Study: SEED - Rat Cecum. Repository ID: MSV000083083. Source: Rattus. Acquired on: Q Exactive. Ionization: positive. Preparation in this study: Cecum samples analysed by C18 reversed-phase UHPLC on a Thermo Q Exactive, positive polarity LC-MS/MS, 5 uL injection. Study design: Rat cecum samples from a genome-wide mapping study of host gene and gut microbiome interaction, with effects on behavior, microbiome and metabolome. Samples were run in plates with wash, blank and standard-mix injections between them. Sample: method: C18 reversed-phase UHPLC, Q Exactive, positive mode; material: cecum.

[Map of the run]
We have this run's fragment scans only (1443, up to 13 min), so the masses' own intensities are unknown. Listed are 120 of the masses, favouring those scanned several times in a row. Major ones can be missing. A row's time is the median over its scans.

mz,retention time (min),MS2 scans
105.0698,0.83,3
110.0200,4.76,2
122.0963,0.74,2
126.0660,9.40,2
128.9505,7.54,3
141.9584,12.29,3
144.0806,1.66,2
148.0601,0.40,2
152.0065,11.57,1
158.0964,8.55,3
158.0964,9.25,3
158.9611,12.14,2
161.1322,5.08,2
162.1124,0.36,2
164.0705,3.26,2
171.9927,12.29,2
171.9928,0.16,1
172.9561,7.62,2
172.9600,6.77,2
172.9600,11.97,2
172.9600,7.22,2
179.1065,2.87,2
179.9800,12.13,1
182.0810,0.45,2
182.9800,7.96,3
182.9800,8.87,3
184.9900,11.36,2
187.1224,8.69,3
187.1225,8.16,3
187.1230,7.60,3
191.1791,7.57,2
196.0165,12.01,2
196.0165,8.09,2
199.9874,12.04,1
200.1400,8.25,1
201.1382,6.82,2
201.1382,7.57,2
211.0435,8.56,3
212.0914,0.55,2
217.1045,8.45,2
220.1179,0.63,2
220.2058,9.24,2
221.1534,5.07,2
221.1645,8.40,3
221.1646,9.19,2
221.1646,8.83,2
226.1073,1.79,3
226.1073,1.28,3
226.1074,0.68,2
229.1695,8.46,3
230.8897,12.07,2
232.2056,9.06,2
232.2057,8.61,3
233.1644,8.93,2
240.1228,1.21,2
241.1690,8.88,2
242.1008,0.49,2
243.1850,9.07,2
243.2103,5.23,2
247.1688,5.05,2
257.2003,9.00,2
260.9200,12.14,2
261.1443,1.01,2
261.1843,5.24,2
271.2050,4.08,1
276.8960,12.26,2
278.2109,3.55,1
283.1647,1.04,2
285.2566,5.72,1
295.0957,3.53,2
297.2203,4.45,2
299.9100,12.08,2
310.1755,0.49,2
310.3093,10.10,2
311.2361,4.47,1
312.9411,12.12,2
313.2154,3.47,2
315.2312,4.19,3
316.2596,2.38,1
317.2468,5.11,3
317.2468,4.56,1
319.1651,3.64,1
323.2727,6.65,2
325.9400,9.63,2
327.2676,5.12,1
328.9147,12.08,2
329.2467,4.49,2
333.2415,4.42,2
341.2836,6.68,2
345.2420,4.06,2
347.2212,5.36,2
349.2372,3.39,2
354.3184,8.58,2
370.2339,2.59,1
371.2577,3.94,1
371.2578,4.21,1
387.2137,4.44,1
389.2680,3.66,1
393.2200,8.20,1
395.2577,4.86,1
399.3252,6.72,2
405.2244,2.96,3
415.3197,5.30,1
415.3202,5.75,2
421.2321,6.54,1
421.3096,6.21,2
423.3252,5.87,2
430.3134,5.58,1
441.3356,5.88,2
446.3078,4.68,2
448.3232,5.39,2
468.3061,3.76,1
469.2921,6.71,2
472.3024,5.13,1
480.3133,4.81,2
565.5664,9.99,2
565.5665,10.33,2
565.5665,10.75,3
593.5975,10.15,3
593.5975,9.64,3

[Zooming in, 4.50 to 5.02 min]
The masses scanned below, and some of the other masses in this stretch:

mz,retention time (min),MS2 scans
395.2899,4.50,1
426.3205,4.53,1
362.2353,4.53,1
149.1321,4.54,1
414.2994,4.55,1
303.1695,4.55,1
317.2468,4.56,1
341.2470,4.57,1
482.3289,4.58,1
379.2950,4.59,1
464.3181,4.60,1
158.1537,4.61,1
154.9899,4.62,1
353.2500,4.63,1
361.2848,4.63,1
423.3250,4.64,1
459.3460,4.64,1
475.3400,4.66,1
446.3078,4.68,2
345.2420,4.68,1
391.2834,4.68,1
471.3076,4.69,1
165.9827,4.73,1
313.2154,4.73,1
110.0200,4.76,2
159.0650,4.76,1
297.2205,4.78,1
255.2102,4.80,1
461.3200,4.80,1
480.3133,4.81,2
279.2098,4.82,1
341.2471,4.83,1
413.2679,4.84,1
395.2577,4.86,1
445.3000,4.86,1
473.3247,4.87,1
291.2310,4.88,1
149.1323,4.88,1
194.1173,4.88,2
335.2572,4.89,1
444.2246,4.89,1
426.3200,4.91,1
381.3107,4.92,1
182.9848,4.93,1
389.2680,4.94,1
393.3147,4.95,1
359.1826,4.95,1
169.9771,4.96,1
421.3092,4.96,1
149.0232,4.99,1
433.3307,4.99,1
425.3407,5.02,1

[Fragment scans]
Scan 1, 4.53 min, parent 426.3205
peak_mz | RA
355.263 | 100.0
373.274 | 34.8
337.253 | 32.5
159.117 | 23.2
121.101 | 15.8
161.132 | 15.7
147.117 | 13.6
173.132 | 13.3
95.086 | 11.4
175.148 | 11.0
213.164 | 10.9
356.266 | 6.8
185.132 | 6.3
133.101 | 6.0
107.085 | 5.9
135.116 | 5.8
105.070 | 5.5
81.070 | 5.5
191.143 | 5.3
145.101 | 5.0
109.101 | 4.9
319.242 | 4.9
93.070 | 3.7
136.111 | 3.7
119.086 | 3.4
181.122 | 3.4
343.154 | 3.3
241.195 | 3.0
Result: Likely Muricholic acid, CC(CCC(=O)O)C1CCC2C3C(O)C(O)C4CC(O)CCC4(C)C3CCC12C (C24H40O5, [M+NH4]+). (p = 0.72).
Annotated peaks: 81.070 C6H9+; 95.086 C7H11+; 105.070 C8H9+; 107.085 C8H11+; 109.101 C8H13+; 121.101 C9H13+; 133.101 C10H13+; 135.116 C10H15+; 145.101 C11H13+; 147.117 C11H15+; 159.117 C12H15+; 161.132 C12H17+; 173.132 C13H17+; 175.148 C13H19+; 185.132 C14H17+; 191.143 C13H19O+; 213.164 C16H21+; 337.253 C24H33O+; 355.263 C24H35O2+; 373.274 C24H37O3+ (2 H2O + NH3 lost)
Structure candidates for C24H40O5 [M+NH4]+, most likely first: 72% Muricholic acid, CC(CCC(=O)O)C1CCC2C3C(O)C(O)C4CC(O)CCC4(C)C3CCC12C; 5% CC(CCC(=O)O)C1CCC2C3C(O)CC4CC(O)CCC4(C)C3C(O)CC12C; 23% something else

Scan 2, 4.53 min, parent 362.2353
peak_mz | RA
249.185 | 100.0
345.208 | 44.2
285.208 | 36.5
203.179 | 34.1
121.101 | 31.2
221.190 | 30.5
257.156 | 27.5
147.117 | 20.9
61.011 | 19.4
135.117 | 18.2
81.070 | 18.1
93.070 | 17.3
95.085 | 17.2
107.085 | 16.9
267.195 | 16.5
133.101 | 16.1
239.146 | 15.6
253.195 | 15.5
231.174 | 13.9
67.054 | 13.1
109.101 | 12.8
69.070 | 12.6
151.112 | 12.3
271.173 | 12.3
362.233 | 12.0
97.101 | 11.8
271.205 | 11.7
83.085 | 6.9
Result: Best ion formula, uncertain: C18H36NO4S+. (p = 0.78).
Annotated peaks: 61.011 C2H5S+; 67.054 C5H7+; 69.070 C5H9+; 81.070 C6H9+; 83.085 C6H11+; 93.070 C7H9+; 95.085 C7H11+; 97.101 C7H13+; 107.085 C8H11+; 109.101 C8H13+; 121.101 C9H13+; 133.101 C10H13+; 135.117 C10H15+; 147.117 C11H15+; 151.112 C10H15O+; 203.179 C15H23+; 221.190 C15H25O+; 231.174 C16H23O+; 249.185 C16H25O2+; 257.156 C14H25O2S+ (C4H11NO2 lost); 267.195 C16H27O3+; 271.173 C15H27O2S+ (C3H9NO2 lost); 345.208 C18H33O4S+ (NH3 lost); 362.233 precursor

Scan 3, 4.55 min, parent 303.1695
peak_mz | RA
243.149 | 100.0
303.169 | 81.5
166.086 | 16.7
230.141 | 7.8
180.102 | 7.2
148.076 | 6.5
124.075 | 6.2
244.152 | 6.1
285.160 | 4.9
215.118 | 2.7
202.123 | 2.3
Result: Tentatively CCC1=C(C)C(=O)NC1=Cc1[nH]c(C)c(CCC(=O)O)c1C or a related isomer (C17H22N2O3, [M+H]+). (p = 0.52). Class: Tetrapyrroles and derivatives.
Annotated peaks: 124.075 C7H10NO+ (C10H13NO2 lost); 148.076 C9H10NO+ (C8H13NO2 lost); 166.086 C9H12NO2+ (C8H11NO lost); 180.102 C10H14NO2+ (C7H9NO lost); 243.149 C15H19N2O+ (C2H4O2 lost); 285.160 C17H21N2O2+ (H2O lost); 303.169 precursor
Structure candidates for C17H22N2O3 [M+H]+, most likely first: 29% CCC1=C(C)C(=O)NC1=Cc1[nH]c(C)c(CCC(=O)O)c1C; 5% CCC1=C(CC)C(=Cc2[nH]cc(CCC(=O)O)c2C)NC1=O; 4% CCC1=C(C)C(=O)NC1=Cc1cc(C)c(CCCC(=O)O)[nH]1; 62% something else

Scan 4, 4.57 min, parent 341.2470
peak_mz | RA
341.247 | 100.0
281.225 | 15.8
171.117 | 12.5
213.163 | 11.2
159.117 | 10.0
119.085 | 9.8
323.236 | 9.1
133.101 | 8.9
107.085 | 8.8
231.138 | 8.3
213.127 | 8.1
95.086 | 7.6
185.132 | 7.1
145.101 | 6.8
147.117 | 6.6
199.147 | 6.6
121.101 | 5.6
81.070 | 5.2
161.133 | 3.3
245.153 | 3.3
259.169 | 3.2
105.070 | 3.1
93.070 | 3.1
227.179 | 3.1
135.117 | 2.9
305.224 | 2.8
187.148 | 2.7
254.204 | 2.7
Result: Likely formula C23H36O4 ([M+H-2H2O]+, ion C23H33O2+). (p = 0.85). Class: Steroids and steroid derivatives.
Annotated peaks: 81.070 C6H9+; 93.070 C7H9+; 95.086 C7H11+; 105.070 C8H9+; 107.085 C8H11+; 119.085 C9H11+; 121.101 C9H13+; 133.101 C10H13+; 135.117 C10H15+; 145.101 C11H13+ (C12H20O2 lost); 147.117 C11H15+ (C12H18O2 lost); 159.117 C12H15+ (C11H18O2 lost); 161.133 C12H17+ (C11H16O2 lost); 171.117 C13H15+ (C10H18O2 lost); 185.132 C14H17+ (C9H16O2 lost); 187.148 C14H19+ (C9H14O2 lost); 199.147 C15H19+ (C8H14O2 lost); 213.127 C15H17O+ (C8H16O lost); 213.163 C16H21+ (C7H12O2 lost); 227.179 C17H23+ (C6H10O2 lost); 231.138 C15H19O2+ (C8H14 lost); 245.153 C16H21O2+ (C7H12 lost); 259.169 C17H23O2+ (C6H10 lost); 323.236 C23H31O+ (H2O lost); 341.247 precursor
Structure candidates for C23H36O4 [M+H-2H2O]+, most likely first: 8% CC(CC(=O)O)C1CCC2C3C=CC4CC(O)CCC4(C)C3CC(O)C12C; 3% CC(CC(=O)O)C1C=CC2C3C(O)CC4CC(O)CCC4(C)C3CCC12C (in silico); 89% something else

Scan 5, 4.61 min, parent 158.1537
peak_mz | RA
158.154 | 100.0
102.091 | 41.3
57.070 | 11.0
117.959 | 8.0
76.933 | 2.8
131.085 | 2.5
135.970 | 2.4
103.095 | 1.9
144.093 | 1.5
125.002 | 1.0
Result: Likely formula C9H19NO ([M+H]+, ion C9H20NO+). A better scan would help confirm this. (p = 0.92).
Annotated peaks: 57.070 C4H9+ (C5H11NO lost); 102.091 C5H12NO+ (C4H8 lost); 158.154 precursor

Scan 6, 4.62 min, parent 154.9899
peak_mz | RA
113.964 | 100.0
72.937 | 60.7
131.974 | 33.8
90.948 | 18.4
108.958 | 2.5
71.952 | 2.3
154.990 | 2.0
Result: Reads as inorganic or metal-containing ion. (p = 0.80)

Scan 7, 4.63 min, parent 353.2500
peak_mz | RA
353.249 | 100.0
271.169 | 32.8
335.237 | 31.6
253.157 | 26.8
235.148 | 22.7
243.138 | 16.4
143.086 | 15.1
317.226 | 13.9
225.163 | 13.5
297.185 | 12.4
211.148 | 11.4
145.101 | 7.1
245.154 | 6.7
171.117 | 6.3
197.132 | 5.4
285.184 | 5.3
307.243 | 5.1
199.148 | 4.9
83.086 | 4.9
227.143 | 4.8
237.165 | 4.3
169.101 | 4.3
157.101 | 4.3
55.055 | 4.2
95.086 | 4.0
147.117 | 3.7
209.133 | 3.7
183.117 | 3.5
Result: Small ions: 147.117 C11H15+, 145.101 C11H13+, 143.086 C11H11+, 95.086 C7H11+, 83.086 C6H11+, 55.055 C4H7+.

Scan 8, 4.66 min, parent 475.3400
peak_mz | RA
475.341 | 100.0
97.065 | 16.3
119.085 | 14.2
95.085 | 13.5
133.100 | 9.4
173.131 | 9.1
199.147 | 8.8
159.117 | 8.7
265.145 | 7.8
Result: Best ion formula, uncertain: C29H47O5+. (p = 0.71).
Annotated peaks: 95.085 C7H11+; 97.065 C6H9O+; 119.085 C9H11+; 133.100 C10H13+; 159.117 C12H15+; 199.147 C15H19+; 475.341 precursor
Structure candidates for C29H46O5 [M+H]+, most likely first: 11% CC1CC(CCC(=O)O)OC2C1C1(C)CCC34CC35CCC(O)C(C)(C)C5CCC4C1(C)C2O; 6% CC(=O)OCC1CC(C)C2C(O1)C(O)C1(C)C3CCC4C(C)(C)C(O)CCC45CC35CCC21C; 3% CC(CCC(=O)C(C)(C)O)C1CCC2C3CC=C4CC(O)(CC(=O)O)CCC4(C)C3CCC12C; 80% something else

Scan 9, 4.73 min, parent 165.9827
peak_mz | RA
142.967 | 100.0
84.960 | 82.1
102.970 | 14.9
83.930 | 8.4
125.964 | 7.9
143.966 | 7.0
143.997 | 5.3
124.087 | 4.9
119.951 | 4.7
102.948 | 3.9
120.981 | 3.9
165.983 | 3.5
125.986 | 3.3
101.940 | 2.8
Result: Reads as inorganic or metal-containing ion. (p = 0.80)

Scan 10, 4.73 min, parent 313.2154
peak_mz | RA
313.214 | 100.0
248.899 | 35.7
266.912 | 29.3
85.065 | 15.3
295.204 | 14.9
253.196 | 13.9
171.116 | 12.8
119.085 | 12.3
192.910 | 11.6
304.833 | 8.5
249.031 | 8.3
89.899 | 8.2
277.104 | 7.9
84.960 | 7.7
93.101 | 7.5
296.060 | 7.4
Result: Likely formula C21H28O2 ([M+H]+, ion C21H29O2+).

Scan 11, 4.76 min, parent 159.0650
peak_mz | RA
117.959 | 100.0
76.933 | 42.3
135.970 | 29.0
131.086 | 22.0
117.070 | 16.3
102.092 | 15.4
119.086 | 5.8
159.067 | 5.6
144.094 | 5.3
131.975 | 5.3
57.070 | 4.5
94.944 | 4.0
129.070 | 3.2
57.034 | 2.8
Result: Reads as inorganic or metal-containing ion. A better scan would help confirm this. (p = 0.78)

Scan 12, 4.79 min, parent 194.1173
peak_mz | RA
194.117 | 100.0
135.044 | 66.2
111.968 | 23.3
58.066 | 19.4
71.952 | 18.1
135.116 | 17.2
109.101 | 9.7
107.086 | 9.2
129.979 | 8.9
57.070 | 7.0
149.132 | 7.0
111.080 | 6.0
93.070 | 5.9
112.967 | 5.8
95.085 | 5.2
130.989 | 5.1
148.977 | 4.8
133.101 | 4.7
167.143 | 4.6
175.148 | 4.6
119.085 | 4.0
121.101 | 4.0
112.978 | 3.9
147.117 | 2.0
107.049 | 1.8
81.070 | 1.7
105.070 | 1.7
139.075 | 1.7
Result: Likely formula C11H16NO2 ([M]+, ion C11H16NO2+). (p = 0.74).
Annotated peaks: 57.070 C4H9+ (C7H7NO2 lost); 58.066 C3H8N+ (C8H8O2 lost); 93.070 C7H9+ (C4H7NO2 lost); 95.085 C7H11+ (C4H5NO2 lost); 107.086 C8H11+ (C3H5NO2 lost); 109.101 C8H13+ (C3H3NO2 lost); 111.080 C7H11O+ (C4H5NO lost); 119.085 C9H11+ (C2H5NO2 lost); 121.101 C9H13+ (C2H3NO2 lost); 133.101 C10H13+ (CH3NO2 lost); 135.044 C8H7O2+ (C3H9N lost); 135.116 C10H15+ (CHNO2 lost); 194.117 precursor
Structure candidates for C11H16NO2 [M]+, most likely first: 48% (4-carboxyphenyl)methyl-trimethylazanium, C[N+](C)(C)Cc1ccc(C(=O)O)cc1; 3% (3-carboxyphenyl)methyl-trimethylazanium, C[N+](C)(C)Cc1cccc(C(=O)O)c1; 49% something else

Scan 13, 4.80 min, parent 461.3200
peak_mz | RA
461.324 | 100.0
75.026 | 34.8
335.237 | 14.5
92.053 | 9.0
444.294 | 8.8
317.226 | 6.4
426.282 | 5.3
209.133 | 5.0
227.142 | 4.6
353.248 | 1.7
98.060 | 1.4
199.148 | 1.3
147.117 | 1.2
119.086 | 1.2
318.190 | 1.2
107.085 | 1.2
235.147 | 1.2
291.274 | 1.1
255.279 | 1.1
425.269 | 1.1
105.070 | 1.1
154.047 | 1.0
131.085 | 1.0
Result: Mass differences fit NH3 to 444.294, H2O + NH3 to 426.282.

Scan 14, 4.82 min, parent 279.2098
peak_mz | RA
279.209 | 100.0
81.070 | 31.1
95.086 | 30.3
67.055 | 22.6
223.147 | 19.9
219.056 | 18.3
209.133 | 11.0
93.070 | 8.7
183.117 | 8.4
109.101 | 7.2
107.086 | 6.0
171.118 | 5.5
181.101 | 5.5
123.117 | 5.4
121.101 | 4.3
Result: Mass differences fit C4H8 to 223.147. Tentative formulas, best first: C21H27+, score 0.88. Under C21H27+: assigned product ions: 223.147 C17H19+, 209.133 C16H17+, 183.117 C14H15+, 181.101 C14H13+, 123.117 C9H15+, 121.101 C9H13+, 109.101 C8H13+, 107.086 C8H11+, 95.086 C7H11+, 93.070 C7H9+, 81.070 C6H9+, 67.055 C5H7+.

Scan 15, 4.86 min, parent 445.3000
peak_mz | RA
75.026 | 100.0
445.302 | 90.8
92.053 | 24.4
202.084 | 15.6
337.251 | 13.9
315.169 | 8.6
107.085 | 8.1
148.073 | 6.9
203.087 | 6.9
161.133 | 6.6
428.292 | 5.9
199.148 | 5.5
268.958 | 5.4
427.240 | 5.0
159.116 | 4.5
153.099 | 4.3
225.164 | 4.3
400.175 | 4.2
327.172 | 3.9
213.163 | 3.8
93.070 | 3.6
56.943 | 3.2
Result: Small ions: 161.133 C12H17+, 107.085 C8H11+.

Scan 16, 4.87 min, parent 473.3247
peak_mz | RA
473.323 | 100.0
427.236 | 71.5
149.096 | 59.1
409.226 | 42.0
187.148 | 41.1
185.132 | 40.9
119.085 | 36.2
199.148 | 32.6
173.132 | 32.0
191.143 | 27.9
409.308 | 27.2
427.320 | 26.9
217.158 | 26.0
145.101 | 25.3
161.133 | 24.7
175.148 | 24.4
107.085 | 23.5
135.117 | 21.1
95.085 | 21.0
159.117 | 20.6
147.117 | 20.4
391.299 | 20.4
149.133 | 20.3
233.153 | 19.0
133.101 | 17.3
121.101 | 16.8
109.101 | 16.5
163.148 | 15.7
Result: Mass differences fit CH2O2 to 427.320, CH2O2 + H2O to 409.308. Small ions: 173.132 C13H17+, 163.148 C12H19+, 161.133 C12H17+, 159.117 C12H15+, 149.133 C11H17+, 149.096 C10H13O+, 147.117 C11H15+, 145.101 C11H13+, 135.117 C10H15+, 133.101 C10H13+, 121.101 C9H13+, 119.085 C9H11+, 109.101 C8H13+, 107.085 C8H11+, 95.085 C7H11+.

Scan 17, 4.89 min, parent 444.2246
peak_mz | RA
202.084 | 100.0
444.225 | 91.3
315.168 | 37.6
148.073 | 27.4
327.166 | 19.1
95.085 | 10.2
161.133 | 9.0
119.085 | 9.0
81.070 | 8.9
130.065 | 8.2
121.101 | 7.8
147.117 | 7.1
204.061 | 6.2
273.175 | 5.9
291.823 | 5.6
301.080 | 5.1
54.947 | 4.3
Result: Best ion formula, uncertain: C25H31N3NaO3+. (p = 0.89).
Annotated peaks: 81.070 C6H9+; 95.085 C7H11+; 119.085 C9H11+; 121.101 C9H13+; 130.065 C9H8N+; 147.117 C11H15+; 148.073 C7H11NNaO+; 161.133 C12H17+; 202.084 C10H13NNaO2+; 315.168 C16H24N2NaO3+ (C9H7N lost); 444.225 precursor

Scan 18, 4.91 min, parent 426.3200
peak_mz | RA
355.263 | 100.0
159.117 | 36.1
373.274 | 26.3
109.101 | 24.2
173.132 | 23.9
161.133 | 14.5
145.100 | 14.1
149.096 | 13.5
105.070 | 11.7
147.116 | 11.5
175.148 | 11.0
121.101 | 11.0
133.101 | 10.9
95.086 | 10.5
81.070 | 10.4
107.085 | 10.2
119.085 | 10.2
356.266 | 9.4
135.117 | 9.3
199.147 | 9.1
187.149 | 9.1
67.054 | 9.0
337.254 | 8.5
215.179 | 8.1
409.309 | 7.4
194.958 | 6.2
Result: Likely Muricholic acid, CC(CCC(=O)O)C1CCC2C3C(O)C(O)C4CC(O)CCC4(C)C3CCC12C (C24H40O5, [M+NH4]+). (p = 0.70).
Annotated peaks: 67.054 C5H7+; 81.070 C6H9+; 95.086 C7H11+; 105.070 C8H9+; 107.085 C8H11+; 109.101 C8H13+; 119.085 C9H11+; 121.101 C9H13+; 133.101 C10H13+; 135.117 C10H15+; 145.100 C11H13+; 147.116 C11H15+; 149.096 C10H13O+; 159.117 C12H15+; 161.133 C12H17+; 173.132 C13H17+; 175.148 C13H19+; 187.149 C14H19+; 199.147 C15H19+; 215.179 C16H23+; 355.263 C24H35O2+; 373.274 C24H37O3+ (2 H2O + NH3 lost)
Structure candidates for C24H40O5 [M+NH4]+, most likely first: 70% Muricholic acid, CC(CCC(=O)O)C1CCC2C3C(O)C(O)C4CC(O)CCC4(C)C3CCC12C; 5% CC(CCC(=O)O)C1CCC2C3C(O)CC4CC(O)CCC4(C)C3C(O)CC12C; 25% something else

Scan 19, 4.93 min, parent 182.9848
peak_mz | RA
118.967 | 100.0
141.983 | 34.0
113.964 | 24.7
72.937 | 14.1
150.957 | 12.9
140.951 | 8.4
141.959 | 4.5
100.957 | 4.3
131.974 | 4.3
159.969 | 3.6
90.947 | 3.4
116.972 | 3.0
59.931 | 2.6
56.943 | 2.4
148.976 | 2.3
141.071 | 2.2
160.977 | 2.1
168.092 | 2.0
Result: Reads as inorganic or metal-containing ion. (p = 0.80)

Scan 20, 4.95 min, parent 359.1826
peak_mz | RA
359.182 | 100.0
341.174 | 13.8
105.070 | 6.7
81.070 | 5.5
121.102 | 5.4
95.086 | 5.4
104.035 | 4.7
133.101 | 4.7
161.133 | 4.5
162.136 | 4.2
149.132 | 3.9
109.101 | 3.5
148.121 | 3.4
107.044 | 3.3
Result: Best ion formula, uncertain: C19H28NaO5+. (p = 0.76).
Annotated peaks: 81.070 C6H9+; 95.086 C7H11+; 105.070 C8H9+; 109.101 C8H13+; 121.102 C9H13+; 133.101 C10H13+; 149.132 C11H17+; 161.133 C12H17+ (C7H11NaO5 lost); 359.182 precursor

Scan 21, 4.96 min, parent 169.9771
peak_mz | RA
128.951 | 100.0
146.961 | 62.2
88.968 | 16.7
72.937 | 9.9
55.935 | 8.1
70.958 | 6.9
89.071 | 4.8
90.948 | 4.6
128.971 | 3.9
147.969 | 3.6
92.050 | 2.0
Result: Reads as inorganic or metal-containing ion. (p = 0.80)

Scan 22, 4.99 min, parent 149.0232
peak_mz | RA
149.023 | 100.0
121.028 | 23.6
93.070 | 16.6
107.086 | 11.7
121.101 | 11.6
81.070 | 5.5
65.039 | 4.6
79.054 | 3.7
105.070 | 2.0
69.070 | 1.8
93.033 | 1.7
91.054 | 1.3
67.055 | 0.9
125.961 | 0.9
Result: The ion is C8H5O3+.

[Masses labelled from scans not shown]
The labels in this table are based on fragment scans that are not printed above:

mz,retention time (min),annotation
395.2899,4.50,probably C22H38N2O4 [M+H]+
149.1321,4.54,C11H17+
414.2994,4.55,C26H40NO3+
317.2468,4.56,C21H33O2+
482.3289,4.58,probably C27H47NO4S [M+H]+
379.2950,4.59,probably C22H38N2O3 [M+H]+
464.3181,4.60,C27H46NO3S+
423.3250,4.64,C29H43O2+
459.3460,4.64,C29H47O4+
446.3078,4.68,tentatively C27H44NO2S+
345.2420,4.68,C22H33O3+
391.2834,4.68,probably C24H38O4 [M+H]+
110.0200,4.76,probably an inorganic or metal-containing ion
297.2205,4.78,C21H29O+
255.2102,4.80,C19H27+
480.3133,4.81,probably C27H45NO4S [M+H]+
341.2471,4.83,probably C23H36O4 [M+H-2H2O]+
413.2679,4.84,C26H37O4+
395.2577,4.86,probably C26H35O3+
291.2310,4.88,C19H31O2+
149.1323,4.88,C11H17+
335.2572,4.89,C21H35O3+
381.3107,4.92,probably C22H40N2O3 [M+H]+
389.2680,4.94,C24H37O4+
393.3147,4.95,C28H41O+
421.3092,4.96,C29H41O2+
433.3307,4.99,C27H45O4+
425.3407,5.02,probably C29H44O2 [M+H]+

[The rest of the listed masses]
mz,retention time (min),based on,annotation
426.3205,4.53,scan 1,"likely Muricholic acid, C24H40O5 [M+NH4]+"
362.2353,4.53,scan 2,tentatively C18H36NO4S+
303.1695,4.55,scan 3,"tentatively CCC1=C(C)C(=O)NC1=Cc1[nH]c(C)c(CCC(=O)O)c1C or an isomer, C17H22N2O3 [M+H]+"
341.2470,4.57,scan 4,probably C23H36O4 [M+H-2H2O]+
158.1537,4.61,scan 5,probably C9H19NO [M+H]+
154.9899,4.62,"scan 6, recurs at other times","probably an inorganic or metal-containing ion (perhaps background, or a peak's tail)"
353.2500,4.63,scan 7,unlabelled
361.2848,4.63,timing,probably [M+H-H2O]+ of the molecule that gives 379.2950 (C22H38N2O3)
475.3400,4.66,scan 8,tentatively C29H47O5+
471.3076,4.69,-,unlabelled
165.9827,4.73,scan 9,probably an inorganic or metal-containing ion
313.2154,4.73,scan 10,probably C21H28O2 [M+H]+
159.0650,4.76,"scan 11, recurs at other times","probably an inorganic or metal-containing ion (perhaps background, or a peak's tail)"
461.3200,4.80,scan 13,unlabelled
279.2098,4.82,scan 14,unlabelled
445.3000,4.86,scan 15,unlabelled
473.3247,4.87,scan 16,unlabelled
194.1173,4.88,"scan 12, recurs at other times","probably C11H16NO2 [M]+ (perhaps background, or a peak's tail)"
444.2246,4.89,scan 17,tentatively C25H31N3NaO3+
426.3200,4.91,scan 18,"likely Muricholic acid, C24H40O5 [M+NH4]+"
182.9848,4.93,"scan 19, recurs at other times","probably an inorganic or metal-containing ion (perhaps background, or a peak's tail)"
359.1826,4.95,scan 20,tentatively C19H28NaO5+
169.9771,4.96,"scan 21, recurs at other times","probably an inorganic or metal-containing ion (perhaps background, or a peak's tail)"
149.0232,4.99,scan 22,probably C8H5O3+

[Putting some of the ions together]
- At 4.59 min, 2 masses probably come from one molecule, C22H38N2O3: 379.2950 [M+H]+ and 361.2848 [M+H-H2O]+.